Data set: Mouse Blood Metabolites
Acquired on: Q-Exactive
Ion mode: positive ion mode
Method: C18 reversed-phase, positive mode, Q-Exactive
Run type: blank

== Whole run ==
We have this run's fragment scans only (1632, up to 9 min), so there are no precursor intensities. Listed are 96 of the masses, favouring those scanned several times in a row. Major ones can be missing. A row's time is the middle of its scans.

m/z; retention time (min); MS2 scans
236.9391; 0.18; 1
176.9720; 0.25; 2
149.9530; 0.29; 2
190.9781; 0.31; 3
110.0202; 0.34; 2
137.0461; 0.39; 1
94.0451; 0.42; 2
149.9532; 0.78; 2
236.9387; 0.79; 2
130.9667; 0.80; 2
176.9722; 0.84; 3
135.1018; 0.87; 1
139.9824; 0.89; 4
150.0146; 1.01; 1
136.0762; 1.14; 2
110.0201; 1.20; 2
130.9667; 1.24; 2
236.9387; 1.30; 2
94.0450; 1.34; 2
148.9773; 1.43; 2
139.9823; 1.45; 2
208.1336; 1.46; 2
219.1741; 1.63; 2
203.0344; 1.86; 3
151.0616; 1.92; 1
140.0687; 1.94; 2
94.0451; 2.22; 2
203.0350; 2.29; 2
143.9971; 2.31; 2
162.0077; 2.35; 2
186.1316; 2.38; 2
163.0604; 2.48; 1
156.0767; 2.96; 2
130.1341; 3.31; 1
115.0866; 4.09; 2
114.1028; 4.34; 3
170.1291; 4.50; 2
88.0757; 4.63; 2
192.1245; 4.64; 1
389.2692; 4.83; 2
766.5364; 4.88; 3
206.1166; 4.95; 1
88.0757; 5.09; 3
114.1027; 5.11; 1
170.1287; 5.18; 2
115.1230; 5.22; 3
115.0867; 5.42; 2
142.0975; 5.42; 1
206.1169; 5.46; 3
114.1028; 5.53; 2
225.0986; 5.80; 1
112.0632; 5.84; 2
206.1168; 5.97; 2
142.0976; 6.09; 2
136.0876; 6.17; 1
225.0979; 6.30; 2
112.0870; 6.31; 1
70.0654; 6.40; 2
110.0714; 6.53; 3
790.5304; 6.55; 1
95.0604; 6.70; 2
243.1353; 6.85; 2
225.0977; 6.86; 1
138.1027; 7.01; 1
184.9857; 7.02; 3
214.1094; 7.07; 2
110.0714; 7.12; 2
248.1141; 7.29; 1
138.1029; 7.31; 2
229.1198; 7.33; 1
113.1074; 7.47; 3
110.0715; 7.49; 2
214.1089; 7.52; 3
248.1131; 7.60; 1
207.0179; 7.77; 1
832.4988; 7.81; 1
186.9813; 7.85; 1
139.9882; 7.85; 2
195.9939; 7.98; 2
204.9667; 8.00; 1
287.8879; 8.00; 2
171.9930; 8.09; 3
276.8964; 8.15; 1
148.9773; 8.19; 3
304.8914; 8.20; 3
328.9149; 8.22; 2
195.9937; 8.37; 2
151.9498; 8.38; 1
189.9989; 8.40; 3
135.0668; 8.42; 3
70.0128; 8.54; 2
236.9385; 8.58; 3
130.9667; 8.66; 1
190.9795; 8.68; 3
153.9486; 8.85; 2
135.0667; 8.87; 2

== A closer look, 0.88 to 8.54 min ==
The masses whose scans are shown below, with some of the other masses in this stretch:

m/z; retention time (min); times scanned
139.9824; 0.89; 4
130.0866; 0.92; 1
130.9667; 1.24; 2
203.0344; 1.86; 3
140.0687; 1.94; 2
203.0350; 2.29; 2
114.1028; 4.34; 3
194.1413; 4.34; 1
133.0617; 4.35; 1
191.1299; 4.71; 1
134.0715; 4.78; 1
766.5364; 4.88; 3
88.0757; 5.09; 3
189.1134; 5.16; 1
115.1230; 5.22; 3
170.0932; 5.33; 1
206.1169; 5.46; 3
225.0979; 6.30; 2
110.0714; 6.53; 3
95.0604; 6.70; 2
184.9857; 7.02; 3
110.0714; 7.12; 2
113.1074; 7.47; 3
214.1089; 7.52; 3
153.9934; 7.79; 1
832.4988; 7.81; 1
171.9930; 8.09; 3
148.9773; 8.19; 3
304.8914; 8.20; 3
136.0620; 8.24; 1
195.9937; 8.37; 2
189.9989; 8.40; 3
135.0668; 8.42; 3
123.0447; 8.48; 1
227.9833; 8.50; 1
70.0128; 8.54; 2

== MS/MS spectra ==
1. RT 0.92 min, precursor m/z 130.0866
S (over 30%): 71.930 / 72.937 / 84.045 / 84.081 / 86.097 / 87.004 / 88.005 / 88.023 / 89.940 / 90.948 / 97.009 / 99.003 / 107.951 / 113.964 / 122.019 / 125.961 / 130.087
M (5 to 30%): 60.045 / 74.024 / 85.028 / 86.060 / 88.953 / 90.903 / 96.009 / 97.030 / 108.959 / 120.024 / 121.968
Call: C6H12NO2+; most likely C6H11NO2 as [M+H]+. No structure assigned. Much of the strong signal is not assigned to this ion.

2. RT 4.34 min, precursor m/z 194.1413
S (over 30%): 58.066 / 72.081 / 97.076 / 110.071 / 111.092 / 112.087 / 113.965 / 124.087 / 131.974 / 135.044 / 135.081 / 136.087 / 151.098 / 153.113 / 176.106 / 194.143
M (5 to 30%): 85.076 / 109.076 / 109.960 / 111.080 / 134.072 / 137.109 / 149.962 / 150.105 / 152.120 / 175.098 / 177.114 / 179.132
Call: Best ion formula, uncertain: C9H16N5+. Another ion of the same compound would help confirm this.
Peak assignments: 58.066: C3H8N+; 72.081: C4H10N+; 85.076: C4H9N2+; 97.076: C5H9N2+ (C4H7N3 lost); 109.076: C6H9N2+ (C3H7N3 lost); 110.071: C5H8N3+ (C4H8N2 lost); 111.092: C6H11N2+ (C3H5N3 lost); 112.087: C5H10N3+ (C4H6N2 lost); 124.087: C6H10N3+ (C3H6N2 lost); 134.072: C7H8N3+ (C2H8N2 lost); 136.087: C7H10N3+ (C2H6N2 lost); 151.098: C7H11N4+ (C2H5N lost); 153.113: C7H13N4+ (C2H3N lost); 176.106: C9H12N4+•

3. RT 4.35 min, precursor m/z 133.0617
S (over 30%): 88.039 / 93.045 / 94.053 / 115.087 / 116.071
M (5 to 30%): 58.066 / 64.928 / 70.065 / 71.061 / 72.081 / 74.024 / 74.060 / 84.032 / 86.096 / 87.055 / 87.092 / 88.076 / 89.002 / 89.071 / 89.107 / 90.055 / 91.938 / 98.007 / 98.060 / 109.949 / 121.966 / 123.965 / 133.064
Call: Mass differences fit HNCO to 90.055, CO2 to 89.071, CH3NO to 88.039, CH2O2 to 87.055. Low-mass fragments fit 93.045 C5H5N2+, 90.055 C3H8NO2+, 89.071 C3H9N2O+, 88.039 C3H6NO2+, 87.055 C3H7N2O+, 74.060 C3H8NO+, 74.024 C2H4NO2+, 71.061 C3H7N2+, 70.065 C4H8N+, 58.066 C3H8N+. Often a marker: 70.065 (proline immonium); isomers are possible.

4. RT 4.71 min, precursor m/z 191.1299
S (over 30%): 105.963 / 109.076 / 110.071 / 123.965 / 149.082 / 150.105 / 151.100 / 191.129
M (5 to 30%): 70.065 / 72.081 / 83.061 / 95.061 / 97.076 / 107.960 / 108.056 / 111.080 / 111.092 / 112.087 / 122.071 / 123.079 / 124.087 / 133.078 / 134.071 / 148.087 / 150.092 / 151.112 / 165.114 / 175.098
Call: Best ion formula, uncertain: C10H15N4+. The call may need more than this one scan.
Peak assignments: 70.065: C4H8N+; 72.081: C4H10N+; 83.061: C4H7N2+; 95.061: C5H7N2+ (C5H8N2 lost); 97.076: C5H9N2+ (C5H6N2 lost); 108.056: C5H6N3+ (C5H9N lost); 109.076: C6H9N2+ (C4H6N2 lost); 110.071: C5H8N3+ (C5H7N lost); 111.092: C6H11N2+ (C4H4N2 lost); 112.087: C5H10N3+ (C5H5N lost); 122.071: C6H8N3+ (C4H7N lost); 123.079: C6H9N3+•; 124.087: C6H10N3+ (C4H5N lost); 134.071: C7H8N3+ (C3H7N lost); 148.087: C8H10N3+ (C2H5N lost); 149.082: C7H9N4+ (C3H6 lost); 165.114: C8H13N4+ (C2H2 lost); 175.098: C9H11N4+ (CH4 lost); 191.129: C10H15N4+ (precursor)

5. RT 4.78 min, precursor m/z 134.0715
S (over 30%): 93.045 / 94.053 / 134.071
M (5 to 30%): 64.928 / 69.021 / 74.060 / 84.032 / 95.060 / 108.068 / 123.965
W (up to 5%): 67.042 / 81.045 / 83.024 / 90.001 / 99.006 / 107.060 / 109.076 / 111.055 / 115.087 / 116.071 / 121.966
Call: Best ion formula, uncertain: C7H8N3+. The call may need more than this one scan.
Peak assignments: 93.045: C5H5N2+ (C2H3N lost); 94.053: C5H6N2+•; 95.060: C5H7N2+ (C2HN lost); 107.060: C6H7N2+ (HCN lost); 134.071: C7H8N3+ (precursor)

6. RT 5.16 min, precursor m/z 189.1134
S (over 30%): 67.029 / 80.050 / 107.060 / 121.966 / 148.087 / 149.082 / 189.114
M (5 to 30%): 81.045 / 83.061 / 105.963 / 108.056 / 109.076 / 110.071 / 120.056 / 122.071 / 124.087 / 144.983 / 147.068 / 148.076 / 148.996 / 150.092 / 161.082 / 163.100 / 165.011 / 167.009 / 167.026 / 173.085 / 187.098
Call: Best ion formula, uncertain: C10H13N4+.
Peak assignments: 67.029: C3H3N2+; 80.050: C5H6N+; 81.045: C4H5N2+; 83.061: C4H7N2+; 107.060: C6H7N2+ (C4H6N2 lost); 108.056: C5H6N3+ (C5H7N lost); 109.076: C6H9N2+ (C4H4N2 lost); 110.071: C5H8N3+ (C5H5N lost); 120.056: C6H6N3+ (C4H7N lost); 122.071: C6H8N3+ (C4H5N lost); 124.087: C6H10N3+ (C4H3N lost); 148.087: C8H10N3+ (C2H3N lost); 149.082: C7H9N4+ (C3H4 lost); 161.082: C8H9N4+ (C2H4 lost); 189.114: C10H13N4+ (precursor)

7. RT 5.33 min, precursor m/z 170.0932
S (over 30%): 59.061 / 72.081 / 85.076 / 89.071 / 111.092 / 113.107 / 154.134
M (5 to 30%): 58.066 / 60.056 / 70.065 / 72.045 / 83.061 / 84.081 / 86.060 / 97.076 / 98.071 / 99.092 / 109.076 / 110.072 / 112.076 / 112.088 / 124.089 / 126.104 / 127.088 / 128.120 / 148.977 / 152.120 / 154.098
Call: C7H12N3O2+; most likely C7H11N3O2 as [M+H]+. No structure assigned.
Ranked candidates: 1-Methyl-L-histidine, Cn1cnc(CC(N)C(=O)O)c1 as [M+H]+ 0.06; 3-methylhistidine, C[n+]1c[nH]cc1CC(N)C(=O)O as [M+H]+ 0.06; 2-(1H-imidazol-5-ylmethylamino)propanoic acid, CC(NCc1cnc[nH]1)C(=O)O as [M+H]+ 0.04; not listed 0.84
Peak assignments: 58.066: C3H8N+; 59.061: C2H7N2+; 70.065: C4H8N+; 72.045: C3H6NO+ (C4H6N2O lost); 72.081: C4H10N+ (C3H2N2O2 lost); 83.061: C4H7N2+ (C3H5NO2 lost); 84.081: C5H10N+ (C2H2N2O2 lost); 85.076: C4H9N2+ (C3H3NO2 lost); 86.060: C4H8NO+ (C3H4N2O lost); 89.071: C3H9N2O+ (C4H3NO lost); 97.076: C5H9N2+ (C2H3NO2 lost); 98.071: C4H8N3+ (C3H4O2 lost); 99.092: C5H11N2+ (C2HNO2 lost); 109.076: C6H9N2+ (CH3NO2 lost); 110.072: C5H8N3+ (C2H4O2 lost); 111.092: C6H11N2+ (CHNO2 lost); 112.076: C6H10NO+ (CH2N2O lost)

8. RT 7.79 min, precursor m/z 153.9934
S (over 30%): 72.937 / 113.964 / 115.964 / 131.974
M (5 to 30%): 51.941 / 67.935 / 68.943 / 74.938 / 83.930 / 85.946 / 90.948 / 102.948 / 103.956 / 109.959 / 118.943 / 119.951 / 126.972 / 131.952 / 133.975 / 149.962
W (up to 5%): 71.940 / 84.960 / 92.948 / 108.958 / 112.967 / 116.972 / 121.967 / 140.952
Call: Reads as inorganic or metal-containing ion.

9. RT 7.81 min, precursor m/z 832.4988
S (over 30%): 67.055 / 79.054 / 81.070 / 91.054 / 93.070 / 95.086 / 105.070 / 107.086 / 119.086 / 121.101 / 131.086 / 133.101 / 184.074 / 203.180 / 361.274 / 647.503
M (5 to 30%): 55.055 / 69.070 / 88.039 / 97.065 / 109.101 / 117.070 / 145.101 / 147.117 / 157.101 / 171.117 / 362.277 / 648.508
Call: Low-mass fragments fit 171.117 C13H15+, 157.101 C12H13+, 147.117 C11H15+, 145.101 C11H13+, 133.101 C10H13+, 131.086 C10H11+, 121.101 C9H13+, 119.086 C9H11+, 117.070 C9H9+, 109.101 C8H13+, 107.086 C8H11+, 105.070 C8H9+, 95.086 C7H11+, 93.070 C7H9+, 91.054 C7H7+, 88.039 C3H6NO2+, 81.070 C6H9+, 79.054 C6H7+, 69.070 C5H9+, 67.055 C5H7+, 55.055 C4H7+. Often a marker: 91.054 (benzyl or tropylium); isomers are possible.

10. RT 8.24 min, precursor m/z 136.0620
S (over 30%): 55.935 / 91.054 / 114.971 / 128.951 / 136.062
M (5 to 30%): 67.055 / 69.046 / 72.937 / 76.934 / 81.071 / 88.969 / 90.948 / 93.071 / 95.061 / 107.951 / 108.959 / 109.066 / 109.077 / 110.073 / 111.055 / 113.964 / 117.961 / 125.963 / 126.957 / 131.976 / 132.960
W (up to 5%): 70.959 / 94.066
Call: Low-mass fragments fit 91.054 C7H7+, 69.046 C3H5N2+, 67.055 C5H7+. Often a marker: 91.054 (benzyl or tropylium); isomers are possible.

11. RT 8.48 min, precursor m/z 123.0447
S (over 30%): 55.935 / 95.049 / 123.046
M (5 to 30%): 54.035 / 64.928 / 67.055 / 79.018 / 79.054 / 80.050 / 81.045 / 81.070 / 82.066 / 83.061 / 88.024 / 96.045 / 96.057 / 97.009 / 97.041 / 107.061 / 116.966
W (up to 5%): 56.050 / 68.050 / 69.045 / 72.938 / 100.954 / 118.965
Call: Best ion formula, uncertain: C7H7O2+. This scan alone may not settle the call.

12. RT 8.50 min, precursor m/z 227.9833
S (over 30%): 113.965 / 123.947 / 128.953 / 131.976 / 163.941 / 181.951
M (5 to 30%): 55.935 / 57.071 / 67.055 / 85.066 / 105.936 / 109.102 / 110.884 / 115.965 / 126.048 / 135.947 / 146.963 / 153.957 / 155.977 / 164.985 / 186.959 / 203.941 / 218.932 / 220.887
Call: Reads as inorganic or metal-containing ion. This scan alone may not settle the call.

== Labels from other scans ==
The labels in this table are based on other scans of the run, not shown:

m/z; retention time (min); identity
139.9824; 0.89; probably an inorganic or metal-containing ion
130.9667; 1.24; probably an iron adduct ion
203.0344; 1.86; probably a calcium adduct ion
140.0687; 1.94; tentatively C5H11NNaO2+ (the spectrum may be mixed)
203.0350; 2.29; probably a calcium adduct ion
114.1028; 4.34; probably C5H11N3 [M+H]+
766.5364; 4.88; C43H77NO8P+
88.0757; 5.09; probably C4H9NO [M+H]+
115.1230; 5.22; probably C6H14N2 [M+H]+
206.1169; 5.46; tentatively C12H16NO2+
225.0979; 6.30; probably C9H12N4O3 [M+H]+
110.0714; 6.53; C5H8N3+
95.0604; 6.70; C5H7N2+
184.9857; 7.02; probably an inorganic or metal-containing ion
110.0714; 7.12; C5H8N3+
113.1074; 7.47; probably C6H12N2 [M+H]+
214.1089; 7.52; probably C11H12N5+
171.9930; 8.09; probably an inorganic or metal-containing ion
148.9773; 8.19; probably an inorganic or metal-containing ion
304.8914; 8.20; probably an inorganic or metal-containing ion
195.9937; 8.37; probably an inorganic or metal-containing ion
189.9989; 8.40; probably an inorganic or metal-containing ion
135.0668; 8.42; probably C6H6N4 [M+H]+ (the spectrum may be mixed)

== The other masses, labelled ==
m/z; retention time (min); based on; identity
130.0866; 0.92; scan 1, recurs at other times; probably C6H11NO2 [M+H]+ (the spectrum may be mixed) (perhaps background, or a peak's tail)
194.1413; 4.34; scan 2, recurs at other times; tentatively C9H16N5+ (perhaps background, or a peak's tail)
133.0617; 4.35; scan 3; unassigned
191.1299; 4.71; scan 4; tentatively C10H15N4+
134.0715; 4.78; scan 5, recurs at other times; tentatively C7H8N3+ (perhaps background, or a peak's tail)
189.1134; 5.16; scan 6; tentatively C10H13N4+
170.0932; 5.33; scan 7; probably C7H11N3O2 [M+H]+
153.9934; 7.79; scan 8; probably an inorganic or metal-containing ion
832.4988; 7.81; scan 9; unassigned
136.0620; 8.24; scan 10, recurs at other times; unassigned (perhaps background, or a peak's tail)
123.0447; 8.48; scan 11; tentatively C7H7O2+
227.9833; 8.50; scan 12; probably an inorganic or metal-containing ion
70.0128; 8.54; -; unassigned